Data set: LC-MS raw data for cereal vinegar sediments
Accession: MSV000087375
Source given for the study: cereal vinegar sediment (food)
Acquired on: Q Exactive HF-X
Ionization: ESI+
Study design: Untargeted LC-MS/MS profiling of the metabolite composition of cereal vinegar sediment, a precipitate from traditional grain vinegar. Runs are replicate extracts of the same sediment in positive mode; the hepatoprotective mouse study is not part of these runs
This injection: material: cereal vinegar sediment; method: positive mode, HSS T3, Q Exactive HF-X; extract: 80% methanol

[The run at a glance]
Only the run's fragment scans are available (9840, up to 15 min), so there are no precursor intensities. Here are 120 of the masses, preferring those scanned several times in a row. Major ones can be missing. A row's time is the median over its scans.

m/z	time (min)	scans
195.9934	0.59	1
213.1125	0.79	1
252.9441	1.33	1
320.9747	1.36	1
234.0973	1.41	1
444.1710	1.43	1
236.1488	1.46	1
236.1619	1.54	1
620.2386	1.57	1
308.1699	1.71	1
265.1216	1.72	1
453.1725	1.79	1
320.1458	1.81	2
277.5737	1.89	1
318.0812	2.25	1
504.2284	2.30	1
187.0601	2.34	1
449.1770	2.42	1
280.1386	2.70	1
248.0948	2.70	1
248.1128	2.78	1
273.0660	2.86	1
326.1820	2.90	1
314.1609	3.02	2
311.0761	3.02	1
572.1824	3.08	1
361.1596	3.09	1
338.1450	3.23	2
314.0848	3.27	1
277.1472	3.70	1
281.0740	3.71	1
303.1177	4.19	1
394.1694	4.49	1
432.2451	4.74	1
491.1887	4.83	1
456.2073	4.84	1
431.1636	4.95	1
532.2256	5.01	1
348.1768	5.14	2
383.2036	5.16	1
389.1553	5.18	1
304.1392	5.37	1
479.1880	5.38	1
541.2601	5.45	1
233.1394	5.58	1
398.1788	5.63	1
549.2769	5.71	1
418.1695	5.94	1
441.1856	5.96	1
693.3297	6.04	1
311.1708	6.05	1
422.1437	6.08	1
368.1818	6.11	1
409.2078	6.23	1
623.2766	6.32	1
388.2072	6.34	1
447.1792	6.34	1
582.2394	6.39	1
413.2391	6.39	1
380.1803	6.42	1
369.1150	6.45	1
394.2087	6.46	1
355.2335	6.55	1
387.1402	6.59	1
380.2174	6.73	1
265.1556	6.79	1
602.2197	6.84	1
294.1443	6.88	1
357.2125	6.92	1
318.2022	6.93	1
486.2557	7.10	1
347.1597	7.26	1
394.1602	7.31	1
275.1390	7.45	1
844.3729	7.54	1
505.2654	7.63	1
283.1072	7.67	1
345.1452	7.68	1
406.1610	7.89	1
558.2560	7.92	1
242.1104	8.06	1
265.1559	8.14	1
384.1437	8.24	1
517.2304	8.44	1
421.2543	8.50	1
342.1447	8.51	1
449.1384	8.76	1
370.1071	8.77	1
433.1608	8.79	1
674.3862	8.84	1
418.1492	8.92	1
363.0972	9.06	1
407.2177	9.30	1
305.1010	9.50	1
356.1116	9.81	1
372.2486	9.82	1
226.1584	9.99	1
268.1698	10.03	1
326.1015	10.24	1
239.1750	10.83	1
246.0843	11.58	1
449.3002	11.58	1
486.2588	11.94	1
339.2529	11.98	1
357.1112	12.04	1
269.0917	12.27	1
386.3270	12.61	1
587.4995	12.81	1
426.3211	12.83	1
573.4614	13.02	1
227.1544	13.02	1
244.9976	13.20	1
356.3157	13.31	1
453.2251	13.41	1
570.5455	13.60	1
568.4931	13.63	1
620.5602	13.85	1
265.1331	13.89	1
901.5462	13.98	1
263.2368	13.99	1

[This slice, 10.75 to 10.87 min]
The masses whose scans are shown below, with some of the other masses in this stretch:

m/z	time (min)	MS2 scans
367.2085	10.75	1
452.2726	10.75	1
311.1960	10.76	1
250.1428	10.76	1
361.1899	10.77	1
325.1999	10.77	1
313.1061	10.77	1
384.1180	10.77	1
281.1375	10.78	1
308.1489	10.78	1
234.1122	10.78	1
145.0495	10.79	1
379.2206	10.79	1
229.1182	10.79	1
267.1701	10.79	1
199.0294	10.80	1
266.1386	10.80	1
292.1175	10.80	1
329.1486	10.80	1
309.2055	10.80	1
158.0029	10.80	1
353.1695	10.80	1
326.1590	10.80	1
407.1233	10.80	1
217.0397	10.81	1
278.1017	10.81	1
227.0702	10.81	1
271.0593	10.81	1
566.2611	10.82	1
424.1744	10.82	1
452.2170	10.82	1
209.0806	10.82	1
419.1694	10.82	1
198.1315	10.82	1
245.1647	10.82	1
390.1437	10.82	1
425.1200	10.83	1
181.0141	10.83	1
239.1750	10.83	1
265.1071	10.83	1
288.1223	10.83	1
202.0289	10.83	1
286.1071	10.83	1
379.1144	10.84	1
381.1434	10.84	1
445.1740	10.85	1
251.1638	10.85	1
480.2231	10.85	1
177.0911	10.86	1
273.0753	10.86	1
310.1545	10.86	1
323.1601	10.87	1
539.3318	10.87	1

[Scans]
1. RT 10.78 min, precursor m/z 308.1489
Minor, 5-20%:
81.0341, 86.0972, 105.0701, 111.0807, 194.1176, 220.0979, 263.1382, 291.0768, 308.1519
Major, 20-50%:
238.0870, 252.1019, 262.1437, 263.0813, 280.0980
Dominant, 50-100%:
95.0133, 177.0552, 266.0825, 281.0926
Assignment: Ion C16H22NO5+, likely [M+H]+ of C16H21NO5; structure open.

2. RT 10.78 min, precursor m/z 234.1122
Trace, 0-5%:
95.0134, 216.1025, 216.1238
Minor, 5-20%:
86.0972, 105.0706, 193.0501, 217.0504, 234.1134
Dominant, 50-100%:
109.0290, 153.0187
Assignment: The ion is C13H16NO3+. Estimated probability 0.98.
Annotated peaks:
- m/z 86.0972 C5H12N+
- m/z 105.0706 C8H9+
- m/z 109.0290 C6H5O2+
- m/z 216.1025 C13H14NO2+ (loss of H2O)
- m/z 234.1134 precursor

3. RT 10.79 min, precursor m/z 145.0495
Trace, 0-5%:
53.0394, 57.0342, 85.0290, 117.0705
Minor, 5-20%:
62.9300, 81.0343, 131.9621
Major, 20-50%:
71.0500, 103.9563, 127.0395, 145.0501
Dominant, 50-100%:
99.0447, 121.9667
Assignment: The ion is C6H9O4+. Estimated probability 0.99.
Annotated peaks:
- m/z 71.0500 C4H7O+ (loss of C2H2O3)
- m/z 81.0343 C5H5O+ (loss of CH2O2 + H2O)
- m/z 85.0290 C4H5O2+ (loss of C2H4O2)
- m/z 99.0447 C5H7O2+ (loss of CH2O2)
- m/z 127.0395 C6H7O3+ (loss of H2O)
- m/z 145.0501 precursor

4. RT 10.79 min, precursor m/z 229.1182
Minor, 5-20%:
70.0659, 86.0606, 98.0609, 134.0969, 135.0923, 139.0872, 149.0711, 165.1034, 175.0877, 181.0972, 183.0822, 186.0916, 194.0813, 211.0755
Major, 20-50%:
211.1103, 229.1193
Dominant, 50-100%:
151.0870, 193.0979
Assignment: Ion C10H17N2O4+, likely [M+H]+ of C10H16N2O4; structure open. Estimated probability 0.97. Class: Diazines.
Annotated peaks:
- m/z 70.0659 C4H8N+
- m/z 86.0606 C4H8NO+
- m/z 98.0609 C5H8NO+
- m/z 134.0969 C9H12N+ (loss of CH5NO4)
- m/z 135.0923 C8H11N2+ (loss of C2H6O4)
- m/z 139.0872 C7H11N2O+ (loss of C3H6O3)
- m/z 149.0711 C8H9N2O+
- m/z 151.0870 C8H11N2O+ (loss of C2H6O3)
- m/z 165.1034 C9H13N2O+ (loss of CH2O2 + H2O)
- m/z 175.0877 C10H11N2O+ (loss of 3 H2O)
- m/z 181.0972 C9H13N2O2+ (loss of CH4O2)
- m/z 193.0979 C10H13N2O2+ (loss of 2 H2O)
- m/z 194.0813 C10H12NO3+ (loss of H2O + NH3)
- m/z 229.1193 precursor

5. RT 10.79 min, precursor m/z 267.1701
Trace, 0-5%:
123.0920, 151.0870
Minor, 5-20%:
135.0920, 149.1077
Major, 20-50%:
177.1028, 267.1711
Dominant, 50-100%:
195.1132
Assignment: Ion C14H23N2O3+, likely [M+H]+ of C14H22N2O3; structure open. Estimated probability 0.86.
Annotated peaks:
- m/z 135.0920 C8H11N2+
- m/z 149.1077 C9H13N2+
- m/z 177.1028 C10H13N2O+ (loss of C4H10O2)
- m/z 195.1132 C10H15N2O2+ (loss of C4H8O)
- m/z 267.1711 precursor

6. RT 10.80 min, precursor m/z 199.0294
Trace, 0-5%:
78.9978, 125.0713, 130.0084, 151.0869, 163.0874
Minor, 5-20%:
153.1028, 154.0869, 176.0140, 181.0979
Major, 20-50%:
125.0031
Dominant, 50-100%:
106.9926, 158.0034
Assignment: Not annotated.

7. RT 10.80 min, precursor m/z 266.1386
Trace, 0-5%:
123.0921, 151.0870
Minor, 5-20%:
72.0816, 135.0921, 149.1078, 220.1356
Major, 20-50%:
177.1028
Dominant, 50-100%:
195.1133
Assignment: The ion is C14H20NO4+. A better scan would help confirm this. Much of the strong signal is not assigned to this ion.

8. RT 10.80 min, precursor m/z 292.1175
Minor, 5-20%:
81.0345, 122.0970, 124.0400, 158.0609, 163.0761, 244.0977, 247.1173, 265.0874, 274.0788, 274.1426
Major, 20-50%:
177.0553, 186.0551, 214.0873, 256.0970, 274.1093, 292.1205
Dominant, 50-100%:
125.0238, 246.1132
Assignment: Ion C15H18NO5+, likely [M+H]+ of C15H17NO5; structure open. Estimated probability 0.85.
Annotated peaks:
- m/z 81.0345 C5H5O+
- m/z 122.0970 C8H12N+
- m/z 124.0400 C6H6NO2+
- m/z 125.0238 C6H5O3+
- m/z 158.0609 C10H8NO+
- m/z 163.0761 C10H11O2+
- m/z 177.0553 C10H9O3+
- m/z 186.0551 C11H8NO2+
- m/z 214.0873 C13H12NO2+ (loss of C2H6O3)
- m/z 244.0977 C14H14NO3+ (loss of CH4O2)
- m/z 246.1132 C14H16NO3+ (loss of CH2O2)
- m/z 274.1093 C15H16NO4+ (loss of H2O)
- m/z 292.1205 precursor

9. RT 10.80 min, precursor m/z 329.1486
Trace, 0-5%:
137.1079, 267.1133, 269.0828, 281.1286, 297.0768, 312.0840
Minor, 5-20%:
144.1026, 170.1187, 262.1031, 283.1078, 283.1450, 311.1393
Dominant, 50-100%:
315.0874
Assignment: Neutral losses: H2O to 311.1393. Small ions: 170.1187 C9H16NO2+, 144.1026 C7H14NO2+.

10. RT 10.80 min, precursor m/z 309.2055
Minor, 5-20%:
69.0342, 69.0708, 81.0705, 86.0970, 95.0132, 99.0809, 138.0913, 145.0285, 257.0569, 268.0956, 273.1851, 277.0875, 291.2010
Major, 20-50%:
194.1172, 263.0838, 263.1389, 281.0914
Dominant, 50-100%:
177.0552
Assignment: Neutral losses: 2 H2O to 273.1851. Small ions: 99.0809 C6H11O+, 95.0132 C5H3O2+, 86.0970 C5H12N+, 81.0705 C6H9+, 69.0342 C4H5O+.

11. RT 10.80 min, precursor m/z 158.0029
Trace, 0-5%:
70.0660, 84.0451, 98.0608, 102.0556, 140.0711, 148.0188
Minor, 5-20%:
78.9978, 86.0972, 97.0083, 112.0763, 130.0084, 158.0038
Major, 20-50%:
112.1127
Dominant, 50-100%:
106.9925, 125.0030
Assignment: Unknown.

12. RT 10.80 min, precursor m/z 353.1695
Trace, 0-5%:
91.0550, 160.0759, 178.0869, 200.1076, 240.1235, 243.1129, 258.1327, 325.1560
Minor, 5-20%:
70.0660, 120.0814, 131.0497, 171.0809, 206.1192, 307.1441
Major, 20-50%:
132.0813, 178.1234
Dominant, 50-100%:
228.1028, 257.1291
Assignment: Likely metal adduct ion. Estimated probability 0.52.

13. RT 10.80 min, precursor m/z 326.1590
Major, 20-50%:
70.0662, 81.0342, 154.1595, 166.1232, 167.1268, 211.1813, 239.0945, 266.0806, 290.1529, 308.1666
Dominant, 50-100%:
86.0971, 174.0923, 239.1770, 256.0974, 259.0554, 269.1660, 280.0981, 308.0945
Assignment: Tentative composition C16H24NO6+. This ion alone may not settle the call.

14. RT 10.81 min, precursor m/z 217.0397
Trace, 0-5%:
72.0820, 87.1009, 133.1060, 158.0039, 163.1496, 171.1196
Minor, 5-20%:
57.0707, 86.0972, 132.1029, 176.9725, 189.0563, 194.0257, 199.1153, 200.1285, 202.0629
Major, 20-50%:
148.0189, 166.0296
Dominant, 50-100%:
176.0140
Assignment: Small ions: 57.0707 C4H9+.

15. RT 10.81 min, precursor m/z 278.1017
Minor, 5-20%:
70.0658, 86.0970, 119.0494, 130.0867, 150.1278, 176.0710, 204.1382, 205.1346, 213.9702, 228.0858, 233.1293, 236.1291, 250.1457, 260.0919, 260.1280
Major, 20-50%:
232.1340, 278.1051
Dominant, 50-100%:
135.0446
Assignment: Small ions: 130.0867 C6H12NO2+, 86.0970 C5H12N+, 70.0658 C4H8N+.

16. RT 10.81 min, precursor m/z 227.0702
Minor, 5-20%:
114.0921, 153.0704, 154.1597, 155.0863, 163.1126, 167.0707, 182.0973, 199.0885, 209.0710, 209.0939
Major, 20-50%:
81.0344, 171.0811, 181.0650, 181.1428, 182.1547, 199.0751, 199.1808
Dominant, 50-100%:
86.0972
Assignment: Neutral losses: CO to 199.0751, CH2O2 to 181.0650, C2H2O3 to 153.0704. Small ions: 155.0863 C12H11+, 86.0972 C5H12N+, 81.0344 C5H5O+. Possible markers: 86.0972 (leucine or isoleucine immonium).

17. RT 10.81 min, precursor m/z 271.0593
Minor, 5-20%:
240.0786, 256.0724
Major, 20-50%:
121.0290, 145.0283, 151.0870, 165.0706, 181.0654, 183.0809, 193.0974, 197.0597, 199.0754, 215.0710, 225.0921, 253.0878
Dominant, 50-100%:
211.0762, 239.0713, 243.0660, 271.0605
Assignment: The ion is C15H11O5+. Estimated probability 0.98.
Annotated peaks:
- m/z 121.0290 C7H5O2+
- m/z 145.0283 C9H5O2+
- m/z 165.0706 C13H9+
- m/z 181.0654 C13H9O+ (loss of C2H2O4)
- m/z 183.0809 C13H11O+ (loss of C2O4)
- m/z 197.0597 C13H9O2+ (loss of C2H2O3)
- m/z 199.0754 C13H11O2+ (loss of C2O3)
- m/z 215.0710 C13H11O3+ (loss of C2O2)
- m/z 243.0660 C14H11O4+ (loss of CO)
- m/z 271.0605 precursor

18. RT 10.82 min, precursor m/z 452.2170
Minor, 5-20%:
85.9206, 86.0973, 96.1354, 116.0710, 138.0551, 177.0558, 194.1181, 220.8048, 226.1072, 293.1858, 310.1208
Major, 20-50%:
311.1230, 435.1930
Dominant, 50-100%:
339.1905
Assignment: Neutral losses: NH3 to 435.1930. Small ions: 138.0551 C7H8NO2+, 116.0710 C5H10NO2+, 86.0973 C5H12N+.

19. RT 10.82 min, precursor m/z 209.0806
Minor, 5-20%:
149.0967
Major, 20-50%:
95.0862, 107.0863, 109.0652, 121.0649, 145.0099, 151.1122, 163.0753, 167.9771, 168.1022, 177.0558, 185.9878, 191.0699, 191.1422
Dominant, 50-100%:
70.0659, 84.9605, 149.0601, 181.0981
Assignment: Neutral losses: H2O to 191.0699, CH4O to 177.0558, CH2O2 to 163.0753, C2H4O2 to 149.0601. Small ions: 149.0967 C10H13O+, 121.0649 C8H9O+, 109.0652 C7H9O+, 107.0863 C8H11+, 95.0862 C7H11+, 70.0659 C4H8N+. Possible markers: 70.0659 (proline immonium).

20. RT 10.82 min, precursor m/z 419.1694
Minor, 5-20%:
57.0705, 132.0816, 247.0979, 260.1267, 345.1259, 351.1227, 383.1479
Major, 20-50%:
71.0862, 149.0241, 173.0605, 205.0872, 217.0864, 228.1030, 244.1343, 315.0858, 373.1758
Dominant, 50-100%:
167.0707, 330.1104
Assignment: Small ions: 132.0816 C9H10N+, 71.0862 C5H11+, 57.0705 C4H9+.

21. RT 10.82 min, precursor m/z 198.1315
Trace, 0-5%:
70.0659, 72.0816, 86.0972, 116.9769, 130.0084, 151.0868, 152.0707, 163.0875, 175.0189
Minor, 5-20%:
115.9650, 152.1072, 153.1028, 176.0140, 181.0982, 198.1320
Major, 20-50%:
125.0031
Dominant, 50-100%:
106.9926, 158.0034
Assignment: No confident match or formula.

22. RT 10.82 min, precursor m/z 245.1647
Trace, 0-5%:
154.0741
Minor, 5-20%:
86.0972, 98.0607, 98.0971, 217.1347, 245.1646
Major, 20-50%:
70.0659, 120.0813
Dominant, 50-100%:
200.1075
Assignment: Tentative composition C15H21N2O+. Estimated probability 0.84.
Annotated peaks:
- m/z 70.0659 C4H8N+
- m/z 86.0972 C5H12N+
- m/z 98.0607 C5H8NO+
- m/z 98.0971 C6H12N+
- m/z 120.0813 C8H10N+
- m/z 200.1075 C13H14NO+ (loss of C2H7N)
- m/z 217.1347 C13H17N2O+ (loss of C2H4)
- m/z 245.1646 precursor

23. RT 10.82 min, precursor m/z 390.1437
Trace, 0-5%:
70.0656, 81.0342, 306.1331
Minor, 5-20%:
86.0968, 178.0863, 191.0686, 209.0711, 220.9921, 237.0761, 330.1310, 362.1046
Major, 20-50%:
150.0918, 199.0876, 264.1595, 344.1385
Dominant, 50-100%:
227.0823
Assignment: Small ions: 150.0918 C9H12NO+, 86.0968 C5H12N+.

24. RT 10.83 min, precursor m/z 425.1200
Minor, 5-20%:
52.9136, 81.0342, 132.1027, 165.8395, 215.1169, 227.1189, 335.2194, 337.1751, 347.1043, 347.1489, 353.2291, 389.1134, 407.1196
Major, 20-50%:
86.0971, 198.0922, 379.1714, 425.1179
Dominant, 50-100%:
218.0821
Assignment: Small ions: 132.1027 C6H14NO2+, 86.0971 C5H12N+, 81.0342 C5H5O+. Possible markers: 86.0971 (leucine or isoleucine immonium).

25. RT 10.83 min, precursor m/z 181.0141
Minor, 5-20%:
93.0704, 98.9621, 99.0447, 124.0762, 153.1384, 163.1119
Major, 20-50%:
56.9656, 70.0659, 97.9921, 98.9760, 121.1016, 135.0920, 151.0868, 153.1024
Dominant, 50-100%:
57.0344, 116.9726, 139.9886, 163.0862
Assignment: No confident match or formula.

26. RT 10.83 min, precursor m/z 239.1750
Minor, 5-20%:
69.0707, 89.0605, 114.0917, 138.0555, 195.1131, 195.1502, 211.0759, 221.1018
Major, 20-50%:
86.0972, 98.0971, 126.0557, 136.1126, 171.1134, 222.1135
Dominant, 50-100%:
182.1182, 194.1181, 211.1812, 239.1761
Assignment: Neutral losses: CO to 211.1812, C2H7N to 194.1181, C5H8 to 171.1134. Candidate ion formulas, none certain: C13H23N2O2+, score 0.52. Under C13H23N2O2+: assigned product ions: 211.1812 C12H23N2O+, 195.1502 C11H19N2O+, 195.1131 C10H15N2O2+, 194.1181 C11H16NO2+, 182.1182 C10H16NO2+, 171.1134 C8H15N2O2+, 138.0555 C7H8NO2+, 136.1126 C9H14N+, 126.0557 C6H8NO2+, 114.0917 C6H12NO+, 98.0971 C6H12N+, 86.0972 C5H12N+, 69.0707 C5H9+.

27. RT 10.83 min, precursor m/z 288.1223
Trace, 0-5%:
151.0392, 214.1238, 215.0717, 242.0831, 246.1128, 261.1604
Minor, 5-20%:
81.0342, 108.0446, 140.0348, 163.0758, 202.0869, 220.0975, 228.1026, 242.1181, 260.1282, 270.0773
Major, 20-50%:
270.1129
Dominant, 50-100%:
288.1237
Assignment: Tentative composition C16H18NO4+. Estimated probability 0.82.
Annotated peaks:
- m/z 81.0342 C5H5O+
- m/z 108.0446 C6H6NO+
- m/z 140.0348 C6H6NO3+
- m/z 151.0392 C8H7O3+
- m/z 163.0758 C10H11O2+
- m/z 202.0869 C12H12NO2+ (loss of C4H6O2)
- m/z 214.1238 C14H16NO+ (loss of C2H2O3)
- m/z 215.0717 C13H11O3+ (loss of C3H7NO)
- m/z 220.0975 C12H14NO3+ (loss of C4H4O)
- m/z 228.1026 C14H14NO2+ (loss of C2H4O2)
- m/z 242.0831 C14H12NO3+ (loss of C2H6O)
- m/z 242.1181 C15H16NO2+ (loss of CH2O2)
- m/z 246.1128 C14H16NO3+ (loss of C2H2O)
- m/z 270.1129 C16H16NO3+ (loss of H2O)
- m/z 288.1237 precursor

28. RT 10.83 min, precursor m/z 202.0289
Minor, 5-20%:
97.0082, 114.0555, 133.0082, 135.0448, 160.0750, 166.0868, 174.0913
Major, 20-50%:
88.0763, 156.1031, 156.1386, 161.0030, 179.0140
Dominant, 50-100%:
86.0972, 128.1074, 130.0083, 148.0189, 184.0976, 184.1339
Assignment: Small ions: 114.0555 C5H8NO2+.

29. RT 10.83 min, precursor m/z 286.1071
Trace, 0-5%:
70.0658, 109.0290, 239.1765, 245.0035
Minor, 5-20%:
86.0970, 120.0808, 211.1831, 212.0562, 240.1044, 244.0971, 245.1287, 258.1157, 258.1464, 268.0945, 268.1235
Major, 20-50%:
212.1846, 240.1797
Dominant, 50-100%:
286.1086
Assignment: Tentative composition C16H16NO4+. This ion alone may not settle the call. Much of the strong signal is not assigned to this ion.

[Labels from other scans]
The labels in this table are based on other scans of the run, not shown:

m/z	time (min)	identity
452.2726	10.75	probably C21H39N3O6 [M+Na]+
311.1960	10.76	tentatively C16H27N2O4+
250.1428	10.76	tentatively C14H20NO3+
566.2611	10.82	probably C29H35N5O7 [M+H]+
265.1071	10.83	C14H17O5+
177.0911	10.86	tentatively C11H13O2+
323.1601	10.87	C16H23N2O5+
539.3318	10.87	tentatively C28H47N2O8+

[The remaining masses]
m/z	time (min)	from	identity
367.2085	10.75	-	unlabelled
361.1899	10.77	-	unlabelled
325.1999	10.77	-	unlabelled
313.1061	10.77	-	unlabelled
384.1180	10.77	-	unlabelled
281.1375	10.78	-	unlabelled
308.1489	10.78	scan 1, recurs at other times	probably C16H21NO5 [M+H]+ (perhaps background, or a peak's tail)
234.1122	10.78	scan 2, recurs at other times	C13H16NO3+ (perhaps background, or a peak's tail)
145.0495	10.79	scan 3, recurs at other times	C6H9O4+ (perhaps background, or a peak's tail)
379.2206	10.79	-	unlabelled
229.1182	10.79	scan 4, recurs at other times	probably C10H16N2O4 [M+H]+ (perhaps background, or a peak's tail)
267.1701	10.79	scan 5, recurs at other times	probably C14H22N2O3 [M+H]+ (perhaps background, or a peak's tail)
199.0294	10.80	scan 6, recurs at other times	unlabelled (perhaps background, or a peak's tail)
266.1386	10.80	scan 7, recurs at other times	probably C14H20NO4+ (the spectrum may be mixed) (perhaps background, or a peak's tail)
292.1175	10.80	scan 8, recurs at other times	probably C15H17NO5 [M+H]+ (perhaps background, or a peak's tail)
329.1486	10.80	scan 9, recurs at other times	unlabelled (perhaps background, or a peak's tail)
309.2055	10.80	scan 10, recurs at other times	unlabelled (perhaps background, or a peak's tail)
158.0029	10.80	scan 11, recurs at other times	unlabelled (perhaps background, or a peak's tail)
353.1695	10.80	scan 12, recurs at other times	probably a metal adduct ion (perhaps background, or a peak's tail)
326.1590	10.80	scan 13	tentatively C16H24NO6+
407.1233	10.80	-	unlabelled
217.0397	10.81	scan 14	unlabelled
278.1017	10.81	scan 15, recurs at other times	unlabelled (perhaps background, or a peak's tail)
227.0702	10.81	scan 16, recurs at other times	unlabelled (perhaps background, or a peak's tail)
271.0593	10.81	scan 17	C15H11O5+
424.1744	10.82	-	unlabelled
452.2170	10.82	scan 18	unlabelled
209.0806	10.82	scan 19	unlabelled
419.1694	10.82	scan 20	unlabelled
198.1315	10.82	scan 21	unlabelled
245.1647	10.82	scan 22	tentatively C15H21N2O+
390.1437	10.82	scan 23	unlabelled
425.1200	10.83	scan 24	unlabelled
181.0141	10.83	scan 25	unlabelled
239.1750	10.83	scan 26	unlabelled
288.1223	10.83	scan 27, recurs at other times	tentatively C16H18NO4+ (perhaps background, or a peak's tail)
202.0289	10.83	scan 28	unlabelled
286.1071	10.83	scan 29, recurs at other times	tentatively C16H16NO4+ (the spectrum may be mixed) (perhaps background, or a peak's tail)
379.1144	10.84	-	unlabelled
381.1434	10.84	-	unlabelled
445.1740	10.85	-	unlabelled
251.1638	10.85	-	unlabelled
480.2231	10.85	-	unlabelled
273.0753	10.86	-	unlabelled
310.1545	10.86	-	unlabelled